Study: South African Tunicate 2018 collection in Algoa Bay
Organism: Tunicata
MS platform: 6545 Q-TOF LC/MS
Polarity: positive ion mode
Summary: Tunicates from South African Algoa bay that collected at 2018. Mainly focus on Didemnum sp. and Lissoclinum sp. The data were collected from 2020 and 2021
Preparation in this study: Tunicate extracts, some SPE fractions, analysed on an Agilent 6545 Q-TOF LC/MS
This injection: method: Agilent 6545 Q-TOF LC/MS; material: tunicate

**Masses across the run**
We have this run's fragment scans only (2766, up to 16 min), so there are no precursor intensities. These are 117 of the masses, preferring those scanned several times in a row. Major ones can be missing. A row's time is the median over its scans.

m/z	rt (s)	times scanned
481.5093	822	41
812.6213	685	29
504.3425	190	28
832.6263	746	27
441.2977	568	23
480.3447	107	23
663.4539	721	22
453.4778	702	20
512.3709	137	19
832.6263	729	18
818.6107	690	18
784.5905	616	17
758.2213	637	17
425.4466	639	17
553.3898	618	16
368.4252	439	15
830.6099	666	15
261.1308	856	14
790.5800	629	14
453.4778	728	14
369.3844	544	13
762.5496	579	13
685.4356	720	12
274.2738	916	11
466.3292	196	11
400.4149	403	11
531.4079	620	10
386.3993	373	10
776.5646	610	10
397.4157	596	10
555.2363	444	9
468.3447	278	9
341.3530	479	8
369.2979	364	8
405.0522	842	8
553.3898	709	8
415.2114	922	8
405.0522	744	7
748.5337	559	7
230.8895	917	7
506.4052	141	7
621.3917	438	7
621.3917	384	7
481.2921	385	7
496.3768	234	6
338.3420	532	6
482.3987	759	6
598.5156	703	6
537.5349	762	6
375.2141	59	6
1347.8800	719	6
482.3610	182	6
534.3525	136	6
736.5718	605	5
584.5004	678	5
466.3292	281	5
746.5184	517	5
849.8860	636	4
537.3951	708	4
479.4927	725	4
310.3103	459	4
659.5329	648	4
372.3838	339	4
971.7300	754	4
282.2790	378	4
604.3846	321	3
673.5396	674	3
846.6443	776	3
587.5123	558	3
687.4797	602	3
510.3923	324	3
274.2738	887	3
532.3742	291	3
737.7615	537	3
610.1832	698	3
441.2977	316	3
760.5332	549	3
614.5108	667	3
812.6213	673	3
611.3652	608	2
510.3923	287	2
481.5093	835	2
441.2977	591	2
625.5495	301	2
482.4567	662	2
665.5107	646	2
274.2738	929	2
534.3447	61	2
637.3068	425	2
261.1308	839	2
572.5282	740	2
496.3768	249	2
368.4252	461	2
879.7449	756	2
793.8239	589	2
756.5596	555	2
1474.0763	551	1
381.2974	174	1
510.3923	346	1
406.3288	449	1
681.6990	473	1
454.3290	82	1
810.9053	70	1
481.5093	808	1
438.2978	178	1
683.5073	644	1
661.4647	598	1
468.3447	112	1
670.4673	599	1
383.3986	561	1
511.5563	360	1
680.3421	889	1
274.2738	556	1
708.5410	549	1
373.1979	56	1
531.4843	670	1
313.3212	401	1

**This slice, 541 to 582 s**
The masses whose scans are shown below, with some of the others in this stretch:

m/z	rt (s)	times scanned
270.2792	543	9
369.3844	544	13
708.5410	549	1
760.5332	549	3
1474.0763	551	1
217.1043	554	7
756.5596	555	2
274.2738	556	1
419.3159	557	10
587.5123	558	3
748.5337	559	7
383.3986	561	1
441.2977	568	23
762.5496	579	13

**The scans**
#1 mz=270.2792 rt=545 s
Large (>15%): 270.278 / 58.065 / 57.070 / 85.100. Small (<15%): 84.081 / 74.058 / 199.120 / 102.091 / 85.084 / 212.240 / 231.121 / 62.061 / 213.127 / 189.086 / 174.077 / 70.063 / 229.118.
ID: Assigned product ions: 58.065 C3H8N+, 57.070 C4H9+. C17H36NO+; most likely C17H36NO as [M]+. No structure assigned. (p = 0.84).
Possible structures for C17H36NO [M]+ (probability):
  27% dodecyl-[(E)-3-hydroxyprop-1-enyl]-dimethylazanium, CCCCCCCCCCCC[N+](C)(C)C=CCO
  10% dodecyl-dimethyl-(oxiran-2-ylmethyl)azanium, CCCCCCCCCCCC[N+](C)(C)CC1CO1
  4% dodecyl-dimethyl-(2-oxopropyl)azanium, CCCCCCCCCCCC[N+](C)(C)CC(C)=O
  59% not listed

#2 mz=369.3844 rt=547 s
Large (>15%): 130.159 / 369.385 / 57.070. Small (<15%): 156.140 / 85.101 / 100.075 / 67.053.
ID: Assigned product ions: 130.159 C8H20N+, 57.070 C4H9+. C23H49N2O+; most likely C23H48N2O as [M+H]+. No structure assigned. (p = 0.86).
Possible structures for C23H48N2O [M+H]+ (probability):
  14% CCCCCCCCCCCCCCNC(=O)N(CCCC)CCCC (in silico)
  86% not listed

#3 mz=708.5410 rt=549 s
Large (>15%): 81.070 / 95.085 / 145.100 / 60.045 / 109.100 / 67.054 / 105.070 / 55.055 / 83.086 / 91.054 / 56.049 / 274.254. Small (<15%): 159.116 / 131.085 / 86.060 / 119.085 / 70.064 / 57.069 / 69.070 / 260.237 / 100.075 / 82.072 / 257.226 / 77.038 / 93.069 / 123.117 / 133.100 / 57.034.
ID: Fragments: 95.085 C7H11+, 81.070 C6H9+. C41H74NO8+; most likely C41H75NO9 as [M+H-H2O]+. No structure assigned. (p = 0.85)

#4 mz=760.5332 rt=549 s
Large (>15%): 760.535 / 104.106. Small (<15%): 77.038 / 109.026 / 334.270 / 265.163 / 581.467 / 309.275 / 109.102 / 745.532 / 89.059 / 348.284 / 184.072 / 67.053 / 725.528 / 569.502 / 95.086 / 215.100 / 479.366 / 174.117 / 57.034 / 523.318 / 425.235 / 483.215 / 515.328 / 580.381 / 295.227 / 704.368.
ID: By mass alone: 104.106 C5H14NO+, 95.086 C7H11+, 89.059 C4H9O2+, 77.038 C6H5+, 67.053 C5H7+.

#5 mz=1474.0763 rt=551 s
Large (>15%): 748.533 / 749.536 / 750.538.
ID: Comes out with scan 3, and the two masses fit one molecule, C41H75NO9, as [M+H-H2O]+ there and [2M+Na]+ here. That would make the ion C82H150N2NaO18+.

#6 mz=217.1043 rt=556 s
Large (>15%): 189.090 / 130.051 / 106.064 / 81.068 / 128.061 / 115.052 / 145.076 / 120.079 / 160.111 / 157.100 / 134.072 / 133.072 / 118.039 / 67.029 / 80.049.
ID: By mass alone: 80.049 C5H6N+, 67.029 C3H3N2+.

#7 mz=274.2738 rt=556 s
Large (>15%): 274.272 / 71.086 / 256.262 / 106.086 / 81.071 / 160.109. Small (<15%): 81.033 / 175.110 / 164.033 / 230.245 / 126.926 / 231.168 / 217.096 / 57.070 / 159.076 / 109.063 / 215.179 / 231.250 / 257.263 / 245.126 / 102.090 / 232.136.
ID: Fragments: 106.086 C4H12NO2+, 71.086 C5H11+, 57.070 C4H9+. Composition C16H36NO2+; not identified further.

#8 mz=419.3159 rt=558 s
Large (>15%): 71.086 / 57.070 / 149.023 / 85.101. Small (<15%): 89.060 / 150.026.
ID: Candidate ion formulas, none certain: C26H43O4+ 0.65. The first would be C26H42O4 as [M+H]+. Under C26H43O4+: fragments: 71.086 C5H11+, 57.070 C4H9+. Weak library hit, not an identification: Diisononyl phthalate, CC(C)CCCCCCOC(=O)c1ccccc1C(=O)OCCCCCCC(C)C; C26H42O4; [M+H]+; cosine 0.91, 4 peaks. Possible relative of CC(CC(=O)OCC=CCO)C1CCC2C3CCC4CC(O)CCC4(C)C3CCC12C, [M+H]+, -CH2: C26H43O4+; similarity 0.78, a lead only.

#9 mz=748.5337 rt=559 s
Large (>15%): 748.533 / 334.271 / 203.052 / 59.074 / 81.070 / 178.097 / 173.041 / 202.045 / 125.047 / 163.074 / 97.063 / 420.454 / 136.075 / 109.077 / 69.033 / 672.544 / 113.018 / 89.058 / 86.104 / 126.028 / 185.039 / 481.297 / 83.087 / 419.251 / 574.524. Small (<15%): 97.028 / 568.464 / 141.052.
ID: Fragment formulas: 334.271 C19H37NNaO2+, 203.052 C6H12NaO6+, 97.063 C4H10NaO+, 81.070 C6H9+. Tentatively the lipid HexCer 35:3;O3 (C41H75NO9, [M+Na]+). (p = 0.57)

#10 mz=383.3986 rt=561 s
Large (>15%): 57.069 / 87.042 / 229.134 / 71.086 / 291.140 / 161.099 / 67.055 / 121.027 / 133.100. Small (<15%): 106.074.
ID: Tentative composition C24H51N2O+. This scan alone may not settle the call. Much of the strong signal is not assigned to this ion.

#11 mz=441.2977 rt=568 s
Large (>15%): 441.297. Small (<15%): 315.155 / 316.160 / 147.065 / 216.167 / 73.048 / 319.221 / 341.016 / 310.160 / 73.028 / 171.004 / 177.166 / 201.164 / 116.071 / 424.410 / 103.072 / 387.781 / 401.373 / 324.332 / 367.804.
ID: Assigned product ions: 147.065 C6H11O4+, 73.028 C3H5O2+. Tentative composition C26H42NaO4+.

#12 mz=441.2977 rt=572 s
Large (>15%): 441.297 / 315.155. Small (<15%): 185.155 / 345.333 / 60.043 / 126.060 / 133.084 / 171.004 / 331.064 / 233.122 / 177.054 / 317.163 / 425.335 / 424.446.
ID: Fragment formulas: 315.155 C17H24NaO4+, 177.054 C10H9O3+. C26H42NaO4+; most likely C26H42O4 as [M+Na]+. No structure assigned. (p = 0.71)

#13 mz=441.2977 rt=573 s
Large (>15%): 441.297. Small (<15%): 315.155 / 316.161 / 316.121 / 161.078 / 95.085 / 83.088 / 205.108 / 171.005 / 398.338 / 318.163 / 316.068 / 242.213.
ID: Composition C26H42NaO4+; not identified further. This scan alone may not settle the call.

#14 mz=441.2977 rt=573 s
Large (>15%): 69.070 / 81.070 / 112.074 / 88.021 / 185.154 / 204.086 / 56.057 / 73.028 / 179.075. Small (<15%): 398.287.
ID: [M+Na]+ of C26H42O4; a weak lead is Diisononyl phthalate, CC(C)CCCCCCOC(=O)c1ccccc1C(=O)OCCCCCCC(C)C or something close to it. This scan alone may not settle the call. (p = 0.61).
Possible structures for C26H42O4 [M+Na]+ (probability):
  38% Diisononyl phthalate, CC(C)CCCCCCOC(=O)c1ccccc1C(=O)OCCCCCCC(C)C
  16% Bis(3,5,5-trimethylhexyl) phthalate, CC(CCOC(=O)c1ccccc1C(=O)OCCC(C)CC(C)(C)C)CC(C)(C)C
  7% Di(2,6-dimethyl-4-heptyl) phthalate, CC(C)CC(CC(C)C)OC(=O)c1ccccc1C(=O)OC(CC(C)C)CC(C)C
  6% bis(2,4-dimethylheptyl) benzene-1,2-dicarboxylate, CCCC(C)CC(C)COC(=O)c1ccccc1C(=O)OCC(C)CC(C)CCC
  4% Dinonyl phthalate, CCCCCCCCCOC(=O)c1ccccc1C(=O)OCCCCCCCCC
  29% not listed

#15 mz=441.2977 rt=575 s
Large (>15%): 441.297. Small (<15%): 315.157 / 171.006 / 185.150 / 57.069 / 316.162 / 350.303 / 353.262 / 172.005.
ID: Composition C26H42NaO4+; not identified further. (p = 0.90) Class: Benzene and substituted derivatives. This scan alone may not settle the call.

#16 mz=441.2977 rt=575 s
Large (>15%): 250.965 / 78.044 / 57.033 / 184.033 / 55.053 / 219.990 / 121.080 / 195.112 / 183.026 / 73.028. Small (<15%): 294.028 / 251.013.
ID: Composition C26H42NaO4+; not identified further. This scan alone may not settle the call. Much of the strong signal is not assigned to this ion.

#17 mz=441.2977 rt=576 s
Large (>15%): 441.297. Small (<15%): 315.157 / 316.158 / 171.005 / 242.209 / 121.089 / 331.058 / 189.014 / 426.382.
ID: Composition C26H42NaO4+; not identified further. This scan alone may not settle the call. (p = 0.94)

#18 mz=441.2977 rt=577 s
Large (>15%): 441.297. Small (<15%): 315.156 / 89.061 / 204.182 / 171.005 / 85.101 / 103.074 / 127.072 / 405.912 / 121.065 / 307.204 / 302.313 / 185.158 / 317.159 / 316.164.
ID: C26H42NaO4+; most likely C26H42O4 as [M+Na]+. No structure assigned. (p = 0.71).
Possible structures for C26H42O4 [M+Na]+ (probability):
  44% Diisononyl phthalate, CC(C)CCCCCCOC(=O)c1ccccc1C(=O)OCCCCCCC(C)C
  3% Bis(3,5,5-trimethylhexyl) phthalate, CC(CCOC(=O)c1ccccc1C(=O)OCCC(C)CC(C)(C)C)CC(C)(C)C
  53% not listed

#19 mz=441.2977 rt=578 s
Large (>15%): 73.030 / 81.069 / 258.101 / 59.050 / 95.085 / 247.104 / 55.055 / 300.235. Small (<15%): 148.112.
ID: Composition C26H42NaO4+; not identified further. This scan alone may not settle the call. Much of the strong signal is not assigned to this ion.

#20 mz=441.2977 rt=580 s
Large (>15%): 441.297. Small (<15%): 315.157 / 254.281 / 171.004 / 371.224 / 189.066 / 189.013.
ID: [M+Na]+ of C26H42O4; a weak lead is Diisononyl phthalate, CC(C)CCCCCCOC(=O)c1ccccc1C(=O)OCCCCCCC(C)C or something close to it. (p = 0.69). Class: Benzene and substituted derivatives. This scan alone may not settle the call.
Possible structures for C26H42O4 [M+Na]+ (probability):
  46% Diisononyl phthalate, CC(C)CCCCCCOC(=O)c1ccccc1C(=O)OCCCCCCC(C)C
  11% Bis(3,5,5-trimethylhexyl) phthalate, CC(CCOC(=O)c1ccccc1C(=O)OCCC(C)CC(C)(C)C)CC(C)(C)C
  7% bis(2,4-dimethylheptyl) benzene-1,2-dicarboxylate, CCCC(C)CC(C)COC(=O)c1ccccc1C(=O)OCC(C)CC(C)CCC
  5% Dinonyl phthalate, CCCCCCCCCOC(=O)c1ccccc1C(=O)OCCCCCCCCC
  4% Di(2,6-dimethyl-4-heptyl) phthalate, CC(C)CC(CC(C)C)OC(=O)c1ccccc1C(=O)OC(CC(C)C)CC(C)C
  27% not listed

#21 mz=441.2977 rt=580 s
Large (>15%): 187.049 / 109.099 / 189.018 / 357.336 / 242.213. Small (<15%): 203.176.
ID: Tentative composition C26H42NaO4+. Much of the strong signal is not assigned to this ion.

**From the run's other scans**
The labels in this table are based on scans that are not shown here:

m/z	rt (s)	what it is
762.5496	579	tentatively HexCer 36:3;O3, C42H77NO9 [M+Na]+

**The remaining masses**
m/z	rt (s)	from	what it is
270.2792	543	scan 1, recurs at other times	probably C17H36NO [M]+ (perhaps background, or a peak's tail)
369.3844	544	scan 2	probably C23H48N2O [M+H]+
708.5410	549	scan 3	probably C41H75NO9 [M+H-H2O]+
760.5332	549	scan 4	unknown
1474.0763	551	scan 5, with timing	probably [2M+Na]+ of the molecule that gives 708.5410 (C41H75NO9)
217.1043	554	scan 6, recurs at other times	unknown (perhaps background, or a peak's tail)
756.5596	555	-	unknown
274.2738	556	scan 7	probably C16H36NO2+
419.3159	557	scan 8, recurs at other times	unknown (perhaps background, or a peak's tail)
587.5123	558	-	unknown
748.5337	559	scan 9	tentatively HexCer 35:3;O3, C41H75NO9 [M+Na]+
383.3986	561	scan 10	tentatively C24H51N2O+ (the spectrum may be mixed)
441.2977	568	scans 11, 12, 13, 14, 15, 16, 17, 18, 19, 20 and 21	tentatively Diisononyl phthalate or an isomer, C26H42O4 [M+Na]+, usually a lab contaminant

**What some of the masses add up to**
- At 549 s, 2 masses probably come from one molecule, C41H75NO9: 708.5410 [M+H-H2O]+ and 1474.0763 [2M+Na]+.